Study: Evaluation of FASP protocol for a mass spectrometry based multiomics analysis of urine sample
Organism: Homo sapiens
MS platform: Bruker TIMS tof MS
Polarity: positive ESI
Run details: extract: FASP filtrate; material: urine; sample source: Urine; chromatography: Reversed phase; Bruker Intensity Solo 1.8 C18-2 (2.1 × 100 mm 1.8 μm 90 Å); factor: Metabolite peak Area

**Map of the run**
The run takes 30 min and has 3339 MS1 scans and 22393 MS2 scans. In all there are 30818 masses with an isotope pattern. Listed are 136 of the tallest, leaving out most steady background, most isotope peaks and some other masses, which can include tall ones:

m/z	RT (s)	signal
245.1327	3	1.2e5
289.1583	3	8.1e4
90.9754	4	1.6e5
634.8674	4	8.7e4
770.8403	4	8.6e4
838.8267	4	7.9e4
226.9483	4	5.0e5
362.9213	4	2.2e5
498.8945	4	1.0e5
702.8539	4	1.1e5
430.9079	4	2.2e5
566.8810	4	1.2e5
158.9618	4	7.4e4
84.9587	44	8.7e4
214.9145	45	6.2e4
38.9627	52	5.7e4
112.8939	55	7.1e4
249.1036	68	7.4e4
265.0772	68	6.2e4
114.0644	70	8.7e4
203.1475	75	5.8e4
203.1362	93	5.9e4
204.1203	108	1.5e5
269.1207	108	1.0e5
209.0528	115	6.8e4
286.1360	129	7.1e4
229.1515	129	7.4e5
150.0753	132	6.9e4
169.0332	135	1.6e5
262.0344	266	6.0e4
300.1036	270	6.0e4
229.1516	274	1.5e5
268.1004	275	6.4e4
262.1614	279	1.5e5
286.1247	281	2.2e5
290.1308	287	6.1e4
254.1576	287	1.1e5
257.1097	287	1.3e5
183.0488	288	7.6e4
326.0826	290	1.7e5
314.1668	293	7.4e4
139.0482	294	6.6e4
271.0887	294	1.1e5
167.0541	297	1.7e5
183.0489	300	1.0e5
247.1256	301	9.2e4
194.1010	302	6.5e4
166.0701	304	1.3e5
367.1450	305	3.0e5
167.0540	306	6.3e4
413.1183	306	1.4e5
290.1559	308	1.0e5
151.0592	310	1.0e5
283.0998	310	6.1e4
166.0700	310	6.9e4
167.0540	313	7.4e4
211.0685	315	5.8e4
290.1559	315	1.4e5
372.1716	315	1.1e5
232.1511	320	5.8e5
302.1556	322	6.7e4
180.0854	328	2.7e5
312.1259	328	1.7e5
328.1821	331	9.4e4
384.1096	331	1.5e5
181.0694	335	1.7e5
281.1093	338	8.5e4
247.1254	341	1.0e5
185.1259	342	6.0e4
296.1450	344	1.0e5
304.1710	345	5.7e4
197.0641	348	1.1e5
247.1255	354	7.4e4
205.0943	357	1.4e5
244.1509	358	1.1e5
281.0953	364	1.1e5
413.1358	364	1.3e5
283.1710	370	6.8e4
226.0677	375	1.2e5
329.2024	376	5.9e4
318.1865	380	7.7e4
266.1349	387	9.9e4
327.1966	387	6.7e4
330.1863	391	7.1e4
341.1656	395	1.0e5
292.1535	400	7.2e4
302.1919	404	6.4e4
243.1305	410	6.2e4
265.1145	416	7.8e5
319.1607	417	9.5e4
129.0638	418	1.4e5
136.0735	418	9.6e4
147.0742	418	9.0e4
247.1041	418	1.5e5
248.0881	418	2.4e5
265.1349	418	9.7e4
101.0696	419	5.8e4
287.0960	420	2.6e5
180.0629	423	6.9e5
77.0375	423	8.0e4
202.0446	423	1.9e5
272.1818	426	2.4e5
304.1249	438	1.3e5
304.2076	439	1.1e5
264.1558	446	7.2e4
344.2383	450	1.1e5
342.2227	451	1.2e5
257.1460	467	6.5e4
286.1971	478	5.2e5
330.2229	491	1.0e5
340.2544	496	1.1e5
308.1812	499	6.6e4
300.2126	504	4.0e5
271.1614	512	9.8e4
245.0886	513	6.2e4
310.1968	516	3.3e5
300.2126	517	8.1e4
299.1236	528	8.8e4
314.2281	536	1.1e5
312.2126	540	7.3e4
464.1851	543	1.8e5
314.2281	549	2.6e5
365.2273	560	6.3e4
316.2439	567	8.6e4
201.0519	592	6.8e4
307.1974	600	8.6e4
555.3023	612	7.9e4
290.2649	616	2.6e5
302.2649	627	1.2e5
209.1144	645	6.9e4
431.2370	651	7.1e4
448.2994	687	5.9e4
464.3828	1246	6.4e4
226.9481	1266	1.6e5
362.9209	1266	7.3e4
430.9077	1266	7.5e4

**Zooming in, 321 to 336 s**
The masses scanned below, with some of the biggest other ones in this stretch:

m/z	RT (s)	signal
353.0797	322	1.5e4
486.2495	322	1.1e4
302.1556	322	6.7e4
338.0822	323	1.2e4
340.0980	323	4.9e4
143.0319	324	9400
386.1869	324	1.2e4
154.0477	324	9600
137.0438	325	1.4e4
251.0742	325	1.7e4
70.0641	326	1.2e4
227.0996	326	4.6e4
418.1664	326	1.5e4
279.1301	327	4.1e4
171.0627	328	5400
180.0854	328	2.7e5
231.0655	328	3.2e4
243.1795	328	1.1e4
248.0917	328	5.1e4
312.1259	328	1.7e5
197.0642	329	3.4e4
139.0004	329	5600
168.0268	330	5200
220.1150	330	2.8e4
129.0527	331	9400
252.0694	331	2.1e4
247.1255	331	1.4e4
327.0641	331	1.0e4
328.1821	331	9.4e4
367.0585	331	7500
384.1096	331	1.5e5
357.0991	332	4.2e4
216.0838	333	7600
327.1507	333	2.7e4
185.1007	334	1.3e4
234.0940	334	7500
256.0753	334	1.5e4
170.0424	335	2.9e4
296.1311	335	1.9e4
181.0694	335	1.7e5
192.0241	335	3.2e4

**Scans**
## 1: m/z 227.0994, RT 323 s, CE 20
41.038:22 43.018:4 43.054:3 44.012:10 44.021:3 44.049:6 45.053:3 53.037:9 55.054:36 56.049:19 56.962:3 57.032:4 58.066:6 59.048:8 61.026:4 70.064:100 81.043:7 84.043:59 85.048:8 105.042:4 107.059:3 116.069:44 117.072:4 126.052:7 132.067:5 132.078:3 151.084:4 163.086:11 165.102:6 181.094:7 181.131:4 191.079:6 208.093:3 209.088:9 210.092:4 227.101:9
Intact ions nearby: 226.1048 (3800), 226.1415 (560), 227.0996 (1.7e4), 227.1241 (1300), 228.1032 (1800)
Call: Ion C10H15N2O4+, likely [M+H]+ of C10H14N2O4; structure open. (p = 0.83). Class: Carboxylic acids and derivatives.
Peak formulas, by exact mass:
- 41.038: C3H5+
- 43.018: C2H3O+
- 44.012: CH2NO+
- 44.049: C2H6N+
- 53.037: C4H5+
- 55.054: C4H7+
- 56.049: C3H6N+
- 58.066: C3H8N+
- 59.048: C3H7O+
- 70.064: C4H8N+
- 81.043: C4H5N2+
- 84.043: C4H6NO+
- 105.042: C6H5N2+
- 116.069: C5H10NO2+
- 163.086: C9H11N2O+ loss of CH2O2 + H2O
- 165.102: C9H13N2O+ loss of CH2O3
- 181.094: C9H13N2O2+ loss of CH2O2
- 191.079: C10H11N2O2+ loss of 2 H2O
- 227.101: C10H15N2O4+ precursor

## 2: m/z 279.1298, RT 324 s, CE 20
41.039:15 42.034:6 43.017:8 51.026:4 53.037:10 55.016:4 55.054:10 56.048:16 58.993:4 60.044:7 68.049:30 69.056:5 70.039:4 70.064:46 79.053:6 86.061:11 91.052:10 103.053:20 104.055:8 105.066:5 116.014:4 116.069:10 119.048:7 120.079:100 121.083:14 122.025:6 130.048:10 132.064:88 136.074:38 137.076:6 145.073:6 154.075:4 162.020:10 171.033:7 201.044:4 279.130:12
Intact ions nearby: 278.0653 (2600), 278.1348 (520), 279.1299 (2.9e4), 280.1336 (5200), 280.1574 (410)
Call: Tentatively NC(Cc1ccccc1)C(=O)N1CC(O)CC1C(=O)O or a related isomer (C14H18N2O4, [M+H]+). (p = 0.62). Class: Carboxylic acids and derivatives.
Peak formulas, by exact mass:
- 41.039: C3H5+
- 42.034: C2H4N+
- 43.017: C2H3O+
- 53.037: C4H5+
- 55.054: C4H7+
- 56.048: C3H6N+
- 60.044: C2H6NO+
- 68.049: C4H6N+
- 70.064: C4H8N+
- 79.053: C6H7+
- 86.061: C4H8NO+
- 91.052: C7H7+
- 103.053: C8H7+
- 105.066: C3H9N2O2+
- 116.069: C5H10NO2+
- 119.048: C8H7O+
- 120.079: C8H10N+
- 122.025: C6H4NO2+
- 130.048: C5H8NO3+
- 132.064: C5H10NO3+
- 136.074: C8H10NO+
- 279.130: C14H19N2O4+ precursor

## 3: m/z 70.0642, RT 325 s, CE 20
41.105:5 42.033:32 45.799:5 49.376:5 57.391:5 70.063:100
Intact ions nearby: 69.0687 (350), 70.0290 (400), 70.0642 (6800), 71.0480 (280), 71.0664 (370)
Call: Ion C4H8N+, likely [M+H]+ of C4H7N; structure open. A better scan would help confirm this. (p = 0.89).
Peak formulas, by exact mass:
- 42.033: C2H4N+ loss of C2H4
- 70.063: C4H8N+ precursor

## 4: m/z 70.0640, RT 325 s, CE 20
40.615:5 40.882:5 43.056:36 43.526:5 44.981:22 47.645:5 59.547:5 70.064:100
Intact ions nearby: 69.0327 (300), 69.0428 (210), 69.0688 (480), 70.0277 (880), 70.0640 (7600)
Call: The ion is C4H8N+. A better scan would help confirm this.

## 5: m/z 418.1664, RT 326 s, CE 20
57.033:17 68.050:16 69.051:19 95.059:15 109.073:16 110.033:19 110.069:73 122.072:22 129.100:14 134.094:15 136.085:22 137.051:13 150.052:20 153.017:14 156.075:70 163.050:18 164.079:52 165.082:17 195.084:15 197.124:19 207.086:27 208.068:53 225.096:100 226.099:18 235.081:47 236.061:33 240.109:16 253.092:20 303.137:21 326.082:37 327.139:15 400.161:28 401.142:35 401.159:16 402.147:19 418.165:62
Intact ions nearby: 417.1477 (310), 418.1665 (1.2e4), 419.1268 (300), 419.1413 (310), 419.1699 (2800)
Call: Ion C19H24N5O6+, likely [M+H]+ of C19H23N5O6; structure open. A better scan would help confirm this. (p = 0.80).
Possible structures for C19H23N5O6 [M+H]+ (probability):
- NC(CC(=O)O)C(=O)NC(Cc1cnc[nH]1)C(=O)NC(Cc1ccccc1)C(=O)O, p=0.30
- other, p=0.70
Peak formulas, by exact mass:
- 57.033: C3H5O+
- 68.050: C4H6N+
- 95.059: C5H7N2+
- 110.033: C4H4N3O+
- 110.069: C5H8N3+
- 134.094: C9H12N+
- 136.085: C7H10N3+
- 153.017: C7H5O4+
- 156.075: C6H10N3O2+
- 163.050: C8H7N2O2+
- 197.124: C5H17N4O4+
- 225.096: C9H13N4O3+
- 235.081: C10H11N4O3+
- 236.061: C5H10N5O6+
- 253.092: C10H13N4O4+
- 400.161: C19H22N5O5+ loss of H2O
- 401.142: C19H21N4O6+ loss of NH3
- 418.165: C19H24N5O6+ precursor

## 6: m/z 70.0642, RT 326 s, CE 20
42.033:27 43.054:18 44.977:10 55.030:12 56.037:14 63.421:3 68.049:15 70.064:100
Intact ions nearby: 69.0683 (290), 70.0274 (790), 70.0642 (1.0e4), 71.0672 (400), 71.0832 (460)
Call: Ion C4H8N+, likely [M+H]+ of C4H7N; structure open.

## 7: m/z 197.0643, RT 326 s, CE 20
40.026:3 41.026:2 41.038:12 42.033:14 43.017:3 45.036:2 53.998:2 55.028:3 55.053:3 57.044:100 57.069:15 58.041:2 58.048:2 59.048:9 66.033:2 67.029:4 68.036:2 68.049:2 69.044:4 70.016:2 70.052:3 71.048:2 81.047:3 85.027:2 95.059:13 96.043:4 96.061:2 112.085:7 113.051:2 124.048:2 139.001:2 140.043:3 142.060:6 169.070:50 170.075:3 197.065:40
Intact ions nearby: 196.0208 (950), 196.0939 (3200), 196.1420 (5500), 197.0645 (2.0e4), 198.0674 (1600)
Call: Ion C7H9N4O3+, likely [M+H]+ of C7H8N4O3; structure open. (p = 0.97). Class: Imidazopyrimidines.
Possible structures for C7H8N4O3 [M+H]+ (probability):
- 1,3-dimethyluric acid, Cn1c(=O)c2[nH]c(=O)[nH]c2n(C)c1=O, p=0.45
- 1,9-dimethyluric acid, Cn1c(=O)[nH]c2c([nH]c(=O)n2C)c1=O, p=0.07
- CN1C(=O)NC2=NC(=O)N(C)C2C1=O, p=0.04
- other, p=0.44
Peak formulas, by exact mass:
- 41.038: C3H5+
- 42.033: C2H4N+
- 57.044: C2H5N2+
- 57.069: C4H9+
- 59.048: C3H7O+
- 67.029: C3H3N2+
- 95.059: C5H7N2+
- 142.060: C5H8N3O2+ loss of C2HNO
- 169.070: C6H9N4O2+ loss of CO
- 197.065: C7H9N4O3+ precursor

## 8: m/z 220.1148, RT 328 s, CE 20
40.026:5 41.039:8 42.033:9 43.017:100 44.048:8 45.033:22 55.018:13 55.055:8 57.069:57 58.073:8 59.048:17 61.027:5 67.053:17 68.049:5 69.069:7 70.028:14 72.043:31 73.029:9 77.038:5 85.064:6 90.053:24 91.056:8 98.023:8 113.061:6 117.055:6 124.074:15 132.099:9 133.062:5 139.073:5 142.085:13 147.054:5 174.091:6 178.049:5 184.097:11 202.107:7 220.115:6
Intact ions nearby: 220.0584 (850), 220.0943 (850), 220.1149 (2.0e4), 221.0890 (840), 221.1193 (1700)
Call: Ion C9H18NO5+, likely [M+H]+ of C9H17NO5; structure open. (p = 0.97).
Possible structures for C9H17NO5 [M+H]+ (probability):
- pantothenic acid, CC(C)(CO)C(O)C(=O)NCCC(=O)O, p=0.22
- other, p=0.78
Peak formulas, by exact mass:
- 41.039: C3H5+
- 42.033: C2H4N+
- 43.017: C2H3O+
- 44.048: C2H6N+
- 45.033: C2H5O+
- 55.018: C3H3O+
- 55.055: C4H7+
- 57.069: C4H9+
- 59.048: C3H7O+
- 61.027: C2H5O2+
- 67.053: C5H7+
- 68.049: C4H6N+
- 69.069: C5H9+
- 70.028: C3H4NO+
- 72.043: C3H6NO+
- 73.029: C3H5O2+
- 77.038: C6H5+
- 85.064: C5H9O+
- 90.053: C3H8NO2+
- 98.023: C4H4NO2+
- 113.061: C6H9O2+
- 117.055: C5H9O3+
- 124.074: C7H10NO+
- 139.073: C8H11O2+
- 142.085: C7H12NO2+ loss of C2H6O3
- 184.097: C9H14NO3+ loss of 2 H2O
- 202.107: C9H16NO4+ loss of H2O
- 220.115: C9H18NO5+ precursor

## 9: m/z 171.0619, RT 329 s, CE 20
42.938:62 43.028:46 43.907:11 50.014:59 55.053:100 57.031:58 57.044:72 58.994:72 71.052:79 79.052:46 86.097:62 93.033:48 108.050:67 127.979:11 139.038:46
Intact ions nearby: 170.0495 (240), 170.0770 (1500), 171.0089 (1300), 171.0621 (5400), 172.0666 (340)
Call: Small ions: 55.053 C4H7+.

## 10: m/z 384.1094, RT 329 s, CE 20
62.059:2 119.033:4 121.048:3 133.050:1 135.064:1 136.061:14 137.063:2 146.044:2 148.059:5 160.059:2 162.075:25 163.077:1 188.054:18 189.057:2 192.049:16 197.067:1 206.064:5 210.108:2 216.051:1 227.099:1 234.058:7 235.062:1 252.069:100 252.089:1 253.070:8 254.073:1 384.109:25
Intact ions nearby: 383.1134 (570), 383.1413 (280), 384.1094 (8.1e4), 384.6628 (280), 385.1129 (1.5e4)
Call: C14H17N5O8, seen as [M+H]+; assigned to S-N6-succinyladenosine, O=C(O)CC(Nc1ncnc2c1ncn2C1OC(CO)C(O)C1O)C(=O)O. (p = 0.95). Class: Purine nucleosides.
Possible structures for C14H17N5O8 [M+H]+ (probability):
- S-N6-succinyladenosine, O=C(O)CC(Nc1ncnc2c1ncn2C1OC(CO)C(O)C1O)C(=O)O, p=0.95
- other, p=0.05
Peak formulas, by exact mass:
- 148.059: C5H10NO4+
- 206.064: C7H12NO6+
- 234.058: C8H12NO7+
- 384.109: C14H18N5O8+ precursor

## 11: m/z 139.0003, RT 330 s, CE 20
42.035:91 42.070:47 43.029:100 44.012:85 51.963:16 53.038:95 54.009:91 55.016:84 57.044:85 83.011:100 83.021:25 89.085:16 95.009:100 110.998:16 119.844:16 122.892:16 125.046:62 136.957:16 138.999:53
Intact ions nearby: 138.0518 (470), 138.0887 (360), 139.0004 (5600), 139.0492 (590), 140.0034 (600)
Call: Small ions: 55.016 C3H3O+.

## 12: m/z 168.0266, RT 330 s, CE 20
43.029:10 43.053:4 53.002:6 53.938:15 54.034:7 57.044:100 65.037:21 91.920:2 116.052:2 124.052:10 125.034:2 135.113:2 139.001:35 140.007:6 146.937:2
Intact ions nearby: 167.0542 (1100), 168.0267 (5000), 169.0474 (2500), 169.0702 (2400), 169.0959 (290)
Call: Small ions: 54.034 C3H4N+.

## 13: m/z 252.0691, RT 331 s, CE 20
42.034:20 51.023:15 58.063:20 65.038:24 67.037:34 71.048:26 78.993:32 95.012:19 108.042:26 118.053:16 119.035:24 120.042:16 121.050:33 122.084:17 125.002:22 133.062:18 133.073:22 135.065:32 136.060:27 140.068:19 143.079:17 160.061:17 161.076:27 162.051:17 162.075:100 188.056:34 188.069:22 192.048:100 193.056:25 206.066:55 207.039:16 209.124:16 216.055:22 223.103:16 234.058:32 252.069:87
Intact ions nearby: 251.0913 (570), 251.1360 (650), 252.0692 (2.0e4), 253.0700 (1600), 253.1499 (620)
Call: Elutes with scan 10, whose fragments include this mass, so it may be a piece formed before the scan. Going by this scan only: The ion is C9H10N5O4+. A better scan would help confirm this.

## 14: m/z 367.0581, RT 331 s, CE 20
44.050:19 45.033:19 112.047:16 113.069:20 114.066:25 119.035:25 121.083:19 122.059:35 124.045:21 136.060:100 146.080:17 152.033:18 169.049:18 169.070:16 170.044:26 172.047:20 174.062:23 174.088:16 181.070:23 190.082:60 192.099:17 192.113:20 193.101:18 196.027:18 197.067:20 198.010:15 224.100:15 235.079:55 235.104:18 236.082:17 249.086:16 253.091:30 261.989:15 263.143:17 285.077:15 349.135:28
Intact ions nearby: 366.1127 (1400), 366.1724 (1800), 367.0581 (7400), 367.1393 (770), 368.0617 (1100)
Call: Small ions: 45.033 C2H5O+, 44.050 C2H6N+.

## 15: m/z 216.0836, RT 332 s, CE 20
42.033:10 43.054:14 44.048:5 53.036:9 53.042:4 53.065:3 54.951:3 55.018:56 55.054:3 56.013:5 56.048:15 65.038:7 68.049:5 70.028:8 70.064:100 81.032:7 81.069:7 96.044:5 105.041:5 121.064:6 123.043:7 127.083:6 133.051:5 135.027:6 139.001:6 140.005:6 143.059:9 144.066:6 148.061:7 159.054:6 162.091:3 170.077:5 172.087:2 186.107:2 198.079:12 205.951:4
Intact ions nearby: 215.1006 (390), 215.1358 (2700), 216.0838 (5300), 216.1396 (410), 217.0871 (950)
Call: Formula candidates: C9H14NO5+ 0.37. Small ions: 70.064 C4H8N+, 70.028 C3H4NO+, 56.048 C3H6N+, 44.048 C2H6N+, 43.054 C3H7+, 42.033 C2H4N+.

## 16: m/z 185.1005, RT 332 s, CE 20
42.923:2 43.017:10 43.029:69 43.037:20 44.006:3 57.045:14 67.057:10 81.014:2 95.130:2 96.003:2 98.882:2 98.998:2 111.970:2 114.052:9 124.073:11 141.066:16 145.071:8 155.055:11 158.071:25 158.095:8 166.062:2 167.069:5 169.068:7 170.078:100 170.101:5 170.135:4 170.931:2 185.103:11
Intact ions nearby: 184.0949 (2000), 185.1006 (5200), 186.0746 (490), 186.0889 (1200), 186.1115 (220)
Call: Small ions: 57.045 C2H5N2+, 43.017 C2H3O+.

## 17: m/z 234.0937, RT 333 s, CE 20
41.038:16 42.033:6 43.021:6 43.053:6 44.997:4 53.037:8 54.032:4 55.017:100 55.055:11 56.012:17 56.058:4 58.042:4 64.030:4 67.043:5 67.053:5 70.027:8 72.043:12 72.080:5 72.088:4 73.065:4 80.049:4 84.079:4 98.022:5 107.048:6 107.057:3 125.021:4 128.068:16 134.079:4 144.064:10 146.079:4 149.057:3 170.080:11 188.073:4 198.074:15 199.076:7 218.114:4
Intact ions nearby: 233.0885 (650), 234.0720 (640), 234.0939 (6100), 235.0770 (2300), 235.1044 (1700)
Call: Ion C9H16NO6+, likely [M+H]+ of C9H15NO6; structure open. A better scan would help confirm this. (p = 0.92).
Peak formulas, by exact mass:
- 41.038: C3H5+
- 42.033: C2H4N+
- 43.053: C3H7+
- 53.037: C4H5+
- 55.017: C3H3O+
- 55.055: C4H7+
- 56.012: C2H2NO+
- 67.053: C5H7+
- 70.027: C3H4NO+
- 72.043: C3H6NO+
- 72.080: C4H10N+
- 98.022: C4H4NO2+
- 107.048: C7H7O+
- 128.068: C6H10NO2+
- 134.079: C5H12NO3+
- 144.064: C6H10NO3+ loss of C3H6O3
- 170.080: C8H12NO3+ loss of CH2O2 + H2O
- 198.074: C9H12NO4+ loss of 2 H2O

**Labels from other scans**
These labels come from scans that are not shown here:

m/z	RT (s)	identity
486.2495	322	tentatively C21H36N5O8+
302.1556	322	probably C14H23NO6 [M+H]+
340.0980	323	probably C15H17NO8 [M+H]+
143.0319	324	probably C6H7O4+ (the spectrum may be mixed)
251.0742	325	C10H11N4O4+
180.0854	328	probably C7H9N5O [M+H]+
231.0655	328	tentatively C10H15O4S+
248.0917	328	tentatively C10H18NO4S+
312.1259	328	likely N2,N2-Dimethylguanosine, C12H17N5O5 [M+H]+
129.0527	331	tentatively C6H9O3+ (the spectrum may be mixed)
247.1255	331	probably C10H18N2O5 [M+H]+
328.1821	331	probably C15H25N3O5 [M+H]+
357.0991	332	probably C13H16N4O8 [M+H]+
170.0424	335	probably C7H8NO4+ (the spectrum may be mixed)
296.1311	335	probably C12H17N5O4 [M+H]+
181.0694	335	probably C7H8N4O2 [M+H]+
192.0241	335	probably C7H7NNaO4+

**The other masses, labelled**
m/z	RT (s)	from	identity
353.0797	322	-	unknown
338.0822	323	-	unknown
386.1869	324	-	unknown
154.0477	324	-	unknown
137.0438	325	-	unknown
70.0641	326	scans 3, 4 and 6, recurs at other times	probably C4H7N [M+H]+ (perhaps background, or a peak's tail)
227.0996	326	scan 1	probably C10H14N2O4 [M+H]+
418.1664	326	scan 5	probably C19H23N5O6 [M+H]+
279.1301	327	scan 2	tentatively NC(Cc1ccccc1)C(=O)N1CC(O)CC1C(=O)O or an isomer, C14H18N2O4 [M+H]+
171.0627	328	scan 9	unknown
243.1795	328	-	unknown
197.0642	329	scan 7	probably C7H8N4O3 [M+H]+
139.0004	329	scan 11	unknown
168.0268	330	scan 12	unknown
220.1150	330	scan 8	probably C9H17NO5 [M+H]+
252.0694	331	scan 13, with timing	C9H10N5O4+, probably an in-source fragment of the molecule that gives 384.1096 (S-N6-succinyladenosine)
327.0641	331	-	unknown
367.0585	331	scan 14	unknown
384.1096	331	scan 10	S-N6-succinyladenosine, C14H17N5O8 [M+H]+
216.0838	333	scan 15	unknown
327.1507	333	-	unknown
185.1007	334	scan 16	unknown
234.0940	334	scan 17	probably C9H15NO6 [M+H]+
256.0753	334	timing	probably [M+Na]+ of the molecule that gives 234.0940 (C9H15NO6)

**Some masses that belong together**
- At 331 s, 2 masses probably come from one molecule, S-N6-succinyladenosine (C14H17N5O8): 384.1096 [M+H]+ and 252.0694 fragment.
- At 334 s, 2 masses probably come from one molecule, C9H15NO6: 234.0940 [M+H]+ and 256.0753 [M+Na]+.